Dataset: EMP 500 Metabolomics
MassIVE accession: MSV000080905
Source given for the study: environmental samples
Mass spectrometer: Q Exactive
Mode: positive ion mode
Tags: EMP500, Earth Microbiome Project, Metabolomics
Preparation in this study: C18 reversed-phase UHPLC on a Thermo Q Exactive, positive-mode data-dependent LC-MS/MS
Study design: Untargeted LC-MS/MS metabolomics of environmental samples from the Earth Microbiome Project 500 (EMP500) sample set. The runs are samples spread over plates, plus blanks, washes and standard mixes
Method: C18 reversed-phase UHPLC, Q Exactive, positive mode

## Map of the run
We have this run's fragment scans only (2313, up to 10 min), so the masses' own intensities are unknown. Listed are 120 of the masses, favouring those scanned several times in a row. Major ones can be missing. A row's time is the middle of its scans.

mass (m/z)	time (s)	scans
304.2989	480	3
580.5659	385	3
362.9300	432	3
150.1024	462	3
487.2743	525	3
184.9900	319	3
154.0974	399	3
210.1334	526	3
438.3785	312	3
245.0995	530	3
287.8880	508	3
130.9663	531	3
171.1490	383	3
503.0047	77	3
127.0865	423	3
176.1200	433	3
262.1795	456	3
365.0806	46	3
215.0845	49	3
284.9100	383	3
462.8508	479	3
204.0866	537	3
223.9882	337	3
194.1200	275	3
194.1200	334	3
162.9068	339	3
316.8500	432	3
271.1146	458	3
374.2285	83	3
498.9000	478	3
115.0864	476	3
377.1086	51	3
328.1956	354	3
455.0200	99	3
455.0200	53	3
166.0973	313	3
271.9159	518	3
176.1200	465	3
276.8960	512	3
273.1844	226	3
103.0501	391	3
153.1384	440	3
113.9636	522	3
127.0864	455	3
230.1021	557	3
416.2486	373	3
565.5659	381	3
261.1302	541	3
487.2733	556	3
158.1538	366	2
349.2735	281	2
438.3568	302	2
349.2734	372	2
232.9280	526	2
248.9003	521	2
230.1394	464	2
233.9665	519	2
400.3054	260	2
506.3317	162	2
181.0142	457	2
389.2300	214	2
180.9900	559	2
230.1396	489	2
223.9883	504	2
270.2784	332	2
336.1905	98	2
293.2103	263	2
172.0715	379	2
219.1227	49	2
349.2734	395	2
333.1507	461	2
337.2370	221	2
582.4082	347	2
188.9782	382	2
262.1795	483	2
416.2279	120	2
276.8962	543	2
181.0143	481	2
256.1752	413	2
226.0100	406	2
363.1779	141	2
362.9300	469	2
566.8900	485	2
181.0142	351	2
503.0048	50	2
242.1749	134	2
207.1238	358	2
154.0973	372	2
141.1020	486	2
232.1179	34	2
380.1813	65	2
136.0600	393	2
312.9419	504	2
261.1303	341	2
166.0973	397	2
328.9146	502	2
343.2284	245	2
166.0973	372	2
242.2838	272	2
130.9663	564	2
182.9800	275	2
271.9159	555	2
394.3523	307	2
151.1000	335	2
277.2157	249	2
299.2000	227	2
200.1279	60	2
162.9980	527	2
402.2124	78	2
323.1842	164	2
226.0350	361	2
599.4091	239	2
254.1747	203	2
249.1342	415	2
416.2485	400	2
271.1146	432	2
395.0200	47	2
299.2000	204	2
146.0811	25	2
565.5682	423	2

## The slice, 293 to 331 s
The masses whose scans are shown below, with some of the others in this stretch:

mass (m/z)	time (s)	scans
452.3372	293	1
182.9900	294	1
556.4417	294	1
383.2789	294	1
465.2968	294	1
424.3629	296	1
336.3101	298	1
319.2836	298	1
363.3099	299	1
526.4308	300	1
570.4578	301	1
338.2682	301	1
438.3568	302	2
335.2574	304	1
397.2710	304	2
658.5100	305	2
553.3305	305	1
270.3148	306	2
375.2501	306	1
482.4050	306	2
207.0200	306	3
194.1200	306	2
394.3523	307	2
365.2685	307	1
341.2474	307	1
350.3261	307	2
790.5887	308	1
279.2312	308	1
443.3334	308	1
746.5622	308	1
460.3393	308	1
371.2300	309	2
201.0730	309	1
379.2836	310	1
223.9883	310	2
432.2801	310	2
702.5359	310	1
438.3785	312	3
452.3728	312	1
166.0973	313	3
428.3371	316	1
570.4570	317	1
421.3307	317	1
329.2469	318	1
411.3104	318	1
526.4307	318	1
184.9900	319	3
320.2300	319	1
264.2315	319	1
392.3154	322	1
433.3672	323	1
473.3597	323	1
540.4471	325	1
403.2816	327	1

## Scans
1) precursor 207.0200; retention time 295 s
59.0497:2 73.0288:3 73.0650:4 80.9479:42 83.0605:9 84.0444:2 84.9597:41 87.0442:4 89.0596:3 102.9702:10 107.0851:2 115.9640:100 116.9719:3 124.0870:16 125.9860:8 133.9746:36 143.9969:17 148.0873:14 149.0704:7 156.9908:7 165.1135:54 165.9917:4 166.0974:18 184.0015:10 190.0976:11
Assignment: Likely inorganic or metal-containing ion. This scan alone may not settle the call. Confidence 0.78.

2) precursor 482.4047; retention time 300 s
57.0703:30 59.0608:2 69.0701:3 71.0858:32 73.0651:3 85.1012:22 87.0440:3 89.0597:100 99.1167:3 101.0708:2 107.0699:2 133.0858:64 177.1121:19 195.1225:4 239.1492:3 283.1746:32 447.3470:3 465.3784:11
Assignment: Peaks explained: 283.1746 C12H27O7+, 71.0858 C5H11+, 57.0703 C4H9+. Ion C25H56NO7+, likely [M+NH4]+ of C25H52O7; structure open. Confidence 0.88. Likely class: Organooxygen compounds.
Structure candidates for C25H52O7 [M+NH4]+, most likely first:
- CCCCCCCCCCCCCOCCOCCOCCOCCOCCOCCO: 28%
- CCCCCCCCCCCC(C)OCCOCCOCCOCCOCCOCCO (in silico): 6%
- something else: 66%

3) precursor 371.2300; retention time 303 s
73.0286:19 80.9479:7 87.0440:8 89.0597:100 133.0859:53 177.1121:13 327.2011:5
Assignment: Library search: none. Formula: undetermined. Low-mass fragments fit 133.0859 C6H13O3+, 89.0597 C4H9O2+, 87.0440 C4H7O2+, 73.0286 C3H5O2+. Often a marker: 133.0859 (polyethylene glycol unit), 89.0597 (polyethylene glycol unit); isomers are possible.

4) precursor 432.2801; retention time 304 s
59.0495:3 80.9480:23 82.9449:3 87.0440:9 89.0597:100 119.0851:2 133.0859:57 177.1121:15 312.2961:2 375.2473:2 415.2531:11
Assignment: Assigned ions: 177.1121 C8H17O4+, 133.0859 C6H13O3+, 89.0597 C4H9O2+. Likely Nonaethylene glycol, OCCOCCOCCOCCOCCOCCOCCOCCOCCO (C18H38O10, [M+NH4]+). Confidence 0.86. Likely class: Organooxygen compounds.
Structure candidates for C18H38O10 [M+NH4]+, most likely first:
- Nonaethylene glycol, OCCOCCOCCOCCOCCOCCOCCOCCOCCO: 86%
- something else: 14%

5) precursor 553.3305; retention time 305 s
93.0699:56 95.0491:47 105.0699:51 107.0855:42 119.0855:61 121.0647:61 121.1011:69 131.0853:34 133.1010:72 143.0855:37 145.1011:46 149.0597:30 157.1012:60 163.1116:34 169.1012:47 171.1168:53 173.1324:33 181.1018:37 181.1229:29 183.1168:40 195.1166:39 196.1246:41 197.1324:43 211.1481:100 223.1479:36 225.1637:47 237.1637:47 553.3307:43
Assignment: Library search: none. Tentative formulas, best first: C37H45O4+ 0.61. Top candidate: [M+H]+ of C37H44O4. If C37H45O4+: assigned ions: 211.1481 C16H19+, 133.1010 C10H13+, 121.1011 C9H13+, 121.0647 C8H9O+.

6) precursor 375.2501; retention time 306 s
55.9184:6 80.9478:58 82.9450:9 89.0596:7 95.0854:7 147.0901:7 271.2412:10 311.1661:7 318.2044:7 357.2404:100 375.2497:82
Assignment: Fragment formulas: 357.2404 C21H34NaO3+, 271.2412 C20H31+. Tentative composition C21H36NaO4+. Confidence 0.74.
Structure candidates for C21H36O4 [M+Na]+, most likely first:
- CCCCCC(C)(O)C=CC1CCC(=O)C1CCCCCCC(=O)O: 42%
- something else: 58%

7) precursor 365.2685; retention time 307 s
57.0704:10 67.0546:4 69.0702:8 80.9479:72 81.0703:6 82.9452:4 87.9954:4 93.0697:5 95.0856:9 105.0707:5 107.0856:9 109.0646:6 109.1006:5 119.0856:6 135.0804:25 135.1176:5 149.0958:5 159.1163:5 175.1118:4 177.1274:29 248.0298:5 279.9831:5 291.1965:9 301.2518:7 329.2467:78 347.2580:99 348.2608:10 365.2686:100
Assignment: Ion C22H37O4+, likely [M+H]+ of C22H36O4; structure open. This scan alone may not settle the call. Confidence 0.74.

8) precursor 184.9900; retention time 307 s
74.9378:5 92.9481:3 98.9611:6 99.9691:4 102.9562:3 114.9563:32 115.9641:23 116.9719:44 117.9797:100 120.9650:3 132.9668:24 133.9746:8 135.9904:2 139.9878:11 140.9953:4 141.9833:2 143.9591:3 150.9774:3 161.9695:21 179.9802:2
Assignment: Likely inorganic or metal-containing ion. Confidence 0.80.

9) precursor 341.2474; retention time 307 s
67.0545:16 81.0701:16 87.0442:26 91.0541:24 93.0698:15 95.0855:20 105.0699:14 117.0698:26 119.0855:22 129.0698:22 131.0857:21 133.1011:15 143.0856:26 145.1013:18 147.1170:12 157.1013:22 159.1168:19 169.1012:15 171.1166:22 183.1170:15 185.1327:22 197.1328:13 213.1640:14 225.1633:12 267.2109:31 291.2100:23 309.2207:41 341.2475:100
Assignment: Assigned product ions: 309.2207 C22H29O+, 267.2109 C20H27+. Tentatively the lipid FA 22:6;O methyl ester (C23H34O3, [M+H-H2O]+). Confidence 0.57.

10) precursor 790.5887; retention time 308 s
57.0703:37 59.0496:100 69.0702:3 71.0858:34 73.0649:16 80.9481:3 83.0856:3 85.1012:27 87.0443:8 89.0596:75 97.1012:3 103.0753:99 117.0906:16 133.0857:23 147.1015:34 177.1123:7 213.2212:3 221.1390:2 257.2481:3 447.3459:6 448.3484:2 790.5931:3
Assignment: Ion C39H84NO14+, likely [M+NH4]+ of C39H80O14; structure open. Confidence 0.78. Likely class: Organooxygen compounds. This scan alone may not settle the call.
Structure candidates for C39H80O14 [M+NH4]+, most likely first:
- CCCCCCCCCCCCCOCCOCCOCCOCCOCCOCCOCCOCCOCCOCCOCCOCCOCCO: 19%
- CC(C)CCCCCCCCCCOCCOCCOCCOCCOCCOCCOCCOCCOCCOCCOCCOCCOCCO: 3%
- something else: 78%

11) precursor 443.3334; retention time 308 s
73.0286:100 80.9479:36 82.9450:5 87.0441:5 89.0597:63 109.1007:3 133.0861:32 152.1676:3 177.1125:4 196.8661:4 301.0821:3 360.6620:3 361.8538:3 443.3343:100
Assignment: Ion C23H48NaO6+, likely [M+Na]+ of C23H48O6; structure open. Confidence 0.82. Likely class: Organooxygen compounds. Another ion of the same compound would help confirm this.

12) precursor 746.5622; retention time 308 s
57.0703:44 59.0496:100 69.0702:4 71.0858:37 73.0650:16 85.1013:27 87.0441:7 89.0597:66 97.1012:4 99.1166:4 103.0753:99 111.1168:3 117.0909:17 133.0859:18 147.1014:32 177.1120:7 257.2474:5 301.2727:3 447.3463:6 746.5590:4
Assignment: Tentatively CCCCCCCCCCCCOCCOCCOCCOCCOCCOCCOCCOCCOCCOCCOCCOCCOC or a related isomer (C37H76O13, [M+NH4]+). Confidence 0.64. Likely class: Organooxygen compounds.

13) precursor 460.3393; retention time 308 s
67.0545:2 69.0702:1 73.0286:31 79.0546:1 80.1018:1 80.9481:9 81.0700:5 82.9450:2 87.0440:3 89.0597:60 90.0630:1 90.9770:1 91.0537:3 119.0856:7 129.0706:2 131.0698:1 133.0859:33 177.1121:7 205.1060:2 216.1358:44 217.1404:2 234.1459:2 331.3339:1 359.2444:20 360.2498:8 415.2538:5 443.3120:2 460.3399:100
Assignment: Tentative composition C28H46NO4+. This scan alone may not settle the call. Confidence 0.63.

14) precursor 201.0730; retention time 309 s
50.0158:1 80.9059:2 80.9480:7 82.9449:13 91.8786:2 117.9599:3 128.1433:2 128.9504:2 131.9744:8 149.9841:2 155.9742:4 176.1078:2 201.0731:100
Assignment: Likely inorganic or metal-containing ion. Confidence 0.80.

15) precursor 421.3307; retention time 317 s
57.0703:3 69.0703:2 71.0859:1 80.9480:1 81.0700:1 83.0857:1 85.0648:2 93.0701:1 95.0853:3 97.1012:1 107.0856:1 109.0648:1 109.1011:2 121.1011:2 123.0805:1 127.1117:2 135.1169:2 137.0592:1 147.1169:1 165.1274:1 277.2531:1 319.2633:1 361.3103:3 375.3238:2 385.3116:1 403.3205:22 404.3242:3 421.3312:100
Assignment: Assigned product ions: 403.3205 C26H43O3+, 57.0703 C4H9+. Ion formula C26H45O4+; adduct and structure open. Confidence 1.00.

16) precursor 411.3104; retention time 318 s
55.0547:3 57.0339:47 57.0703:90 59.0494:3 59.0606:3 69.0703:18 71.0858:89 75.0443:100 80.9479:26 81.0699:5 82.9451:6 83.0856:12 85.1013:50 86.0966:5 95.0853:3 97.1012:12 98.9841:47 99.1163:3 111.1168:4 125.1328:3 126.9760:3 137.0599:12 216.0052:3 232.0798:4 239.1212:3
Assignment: Fragment formulas: 75.0443 C3H7O2+, 71.0858 C5H11+, 57.0703 C4H9+. Ion C24H43O5+, likely [M+H]+ of C24H42O5; structure open. Confidence 0.83.

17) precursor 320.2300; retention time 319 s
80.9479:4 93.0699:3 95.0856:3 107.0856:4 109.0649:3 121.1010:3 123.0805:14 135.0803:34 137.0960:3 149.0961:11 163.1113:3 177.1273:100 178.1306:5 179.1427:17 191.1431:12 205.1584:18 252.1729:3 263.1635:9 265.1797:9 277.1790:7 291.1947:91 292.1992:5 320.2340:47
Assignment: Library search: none. Formula: undetermined. Low-mass fragments fit 123.0805 C8H11O+.

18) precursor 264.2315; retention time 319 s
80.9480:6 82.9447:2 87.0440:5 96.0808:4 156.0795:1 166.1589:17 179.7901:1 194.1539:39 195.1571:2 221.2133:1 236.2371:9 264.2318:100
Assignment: Fragment formulas: 236.2371 C16H30N+, 194.1539 C12H20NO+, 166.1589 C11H20N+, 96.0808 C6H10N+. Ion formula C17H30NO+; adduct and structure open. Confidence 0.98.

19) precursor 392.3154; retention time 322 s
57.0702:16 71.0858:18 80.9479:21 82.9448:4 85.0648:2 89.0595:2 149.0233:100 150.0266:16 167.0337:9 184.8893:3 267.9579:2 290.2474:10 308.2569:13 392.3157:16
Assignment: Fragment formulas: 290.2474 C19H32NO+, 149.0233 C8H5O3+, 71.0858 C5H11+, 57.0702 C4H9+. Ion formula C24H42NO3+; adduct and structure open. Confidence 0.94.

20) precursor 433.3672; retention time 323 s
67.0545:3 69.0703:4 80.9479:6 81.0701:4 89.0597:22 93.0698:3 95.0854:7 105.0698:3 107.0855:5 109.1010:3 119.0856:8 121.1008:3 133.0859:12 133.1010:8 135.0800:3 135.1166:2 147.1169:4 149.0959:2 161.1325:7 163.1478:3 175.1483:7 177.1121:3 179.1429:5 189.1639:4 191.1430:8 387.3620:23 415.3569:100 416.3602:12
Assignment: Fragments: 415.3569 C28H47O2+, 387.3620 C27H47O+, 191.1430 C13H19O+, 133.1010 C10H13+, 119.0856 C9H11+, 95.0854 C7H11+. Ion formula C28H49O3+; adduct and structure open. Confidence 0.98.

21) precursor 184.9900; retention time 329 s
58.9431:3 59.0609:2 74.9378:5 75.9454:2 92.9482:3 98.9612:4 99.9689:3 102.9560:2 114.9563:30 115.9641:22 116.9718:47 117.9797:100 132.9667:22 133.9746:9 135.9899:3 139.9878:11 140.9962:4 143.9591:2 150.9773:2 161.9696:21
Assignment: Likely inorganic or metal-containing ion. Confidence 0.80.

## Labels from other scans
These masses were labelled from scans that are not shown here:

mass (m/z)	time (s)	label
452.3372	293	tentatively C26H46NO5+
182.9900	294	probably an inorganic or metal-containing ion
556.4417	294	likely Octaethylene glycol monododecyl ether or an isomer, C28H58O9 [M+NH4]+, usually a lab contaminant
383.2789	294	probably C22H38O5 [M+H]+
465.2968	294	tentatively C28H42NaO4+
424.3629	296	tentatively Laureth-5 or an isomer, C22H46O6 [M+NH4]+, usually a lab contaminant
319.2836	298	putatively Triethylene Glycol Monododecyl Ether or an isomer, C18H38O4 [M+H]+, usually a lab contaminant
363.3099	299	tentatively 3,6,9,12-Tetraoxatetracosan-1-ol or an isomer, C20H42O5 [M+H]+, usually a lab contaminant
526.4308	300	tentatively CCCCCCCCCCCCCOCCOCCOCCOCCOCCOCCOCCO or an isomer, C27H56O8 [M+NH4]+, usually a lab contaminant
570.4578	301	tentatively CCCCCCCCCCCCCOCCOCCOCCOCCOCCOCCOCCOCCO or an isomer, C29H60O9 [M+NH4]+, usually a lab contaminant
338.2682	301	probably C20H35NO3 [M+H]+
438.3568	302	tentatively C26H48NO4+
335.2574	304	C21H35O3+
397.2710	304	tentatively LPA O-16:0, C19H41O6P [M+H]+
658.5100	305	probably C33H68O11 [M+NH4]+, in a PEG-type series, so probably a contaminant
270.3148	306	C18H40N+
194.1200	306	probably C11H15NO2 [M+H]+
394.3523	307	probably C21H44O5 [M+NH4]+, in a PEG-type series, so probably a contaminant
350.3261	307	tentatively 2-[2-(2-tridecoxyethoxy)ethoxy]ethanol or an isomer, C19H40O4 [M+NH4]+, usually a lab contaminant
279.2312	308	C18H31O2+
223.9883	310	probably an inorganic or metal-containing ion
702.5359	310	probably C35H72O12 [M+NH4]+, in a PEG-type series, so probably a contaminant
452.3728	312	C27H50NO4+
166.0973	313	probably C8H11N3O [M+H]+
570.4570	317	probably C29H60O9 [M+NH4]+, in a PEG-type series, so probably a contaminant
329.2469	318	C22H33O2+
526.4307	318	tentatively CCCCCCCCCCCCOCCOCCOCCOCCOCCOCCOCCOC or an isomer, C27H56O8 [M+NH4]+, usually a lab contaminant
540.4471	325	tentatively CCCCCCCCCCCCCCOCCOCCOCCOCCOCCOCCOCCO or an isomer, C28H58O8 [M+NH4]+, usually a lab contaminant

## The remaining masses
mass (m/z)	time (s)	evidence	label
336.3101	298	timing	probably [M+NH4]+ of the molecule that gives 319.2836 (putatively Triethylene Glycol Monododecyl Ether or an isomer), usually a lab contaminant
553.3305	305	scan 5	no label
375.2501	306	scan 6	tentatively C21H36NaO4+
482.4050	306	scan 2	probably C25H52O7 [M+NH4]+, in a PEG-type series, so probably a contaminant
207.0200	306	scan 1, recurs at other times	probably an inorganic or metal-containing ion (perhaps background, or a peak's tail)
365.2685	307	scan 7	probably C22H36O4 [M+H]+
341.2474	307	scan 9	tentatively FA 22:6;O methyl ester, C23H34O3 [M+H-H2O]+
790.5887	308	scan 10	probably C39H80O14 [M+NH4]+, in a PEG-type series, so probably a contaminant
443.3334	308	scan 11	probably C23H48O6 [M+Na]+
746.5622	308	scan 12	tentatively CCCCCCCCCCCCOCCOCCOCCOCCOCCOCCOCCOCCOCCOCCOCCOCCOC or an isomer, C37H76O13 [M+NH4]+, usually a lab contaminant
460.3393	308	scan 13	tentatively C28H46NO4+
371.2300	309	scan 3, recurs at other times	no label (perhaps background, or a peak's tail)
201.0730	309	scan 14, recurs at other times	probably an inorganic or metal-containing ion (perhaps background, or a peak's tail)
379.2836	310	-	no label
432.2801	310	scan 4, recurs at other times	likely Nonaethylene glycol, C18H38O10 [M+NH4]+, usually a lab contaminant (perhaps background, or a peak's tail)
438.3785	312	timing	probably [M+NH4]+ of the molecule that gives 443.3334 (C23H48O6)
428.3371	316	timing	probably [M+NH4]+ of the molecule that gives 411.3104 (C24H42O5)
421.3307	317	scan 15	C26H45O4+
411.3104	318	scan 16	probably C24H42O5 [M+H]+
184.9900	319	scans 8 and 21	probably an inorganic or metal-containing ion
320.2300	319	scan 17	no label
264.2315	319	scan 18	C17H30NO+
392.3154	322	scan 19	C24H42NO3+
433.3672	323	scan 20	C28H49O3+
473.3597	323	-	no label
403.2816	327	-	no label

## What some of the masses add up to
- At 298 s, 2 masses probably come from one molecule, putatively Triethylene Glycol Monododecyl Ether or an isomer (C18H38O4), usually a lab contaminant: 319.2836 [M+H]+ and 336.3101 [M+NH4]+.
- At 308 s, 2 masses probably come from one molecule, C23H48O6: 443.3334 [M+Na]+ and 438.3785 [M+NH4]+.
- At 318 s, 2 masses probably come from one molecule, C24H42O5: 411.3104 [M+H]+ and 428.3371 [M+NH4]+.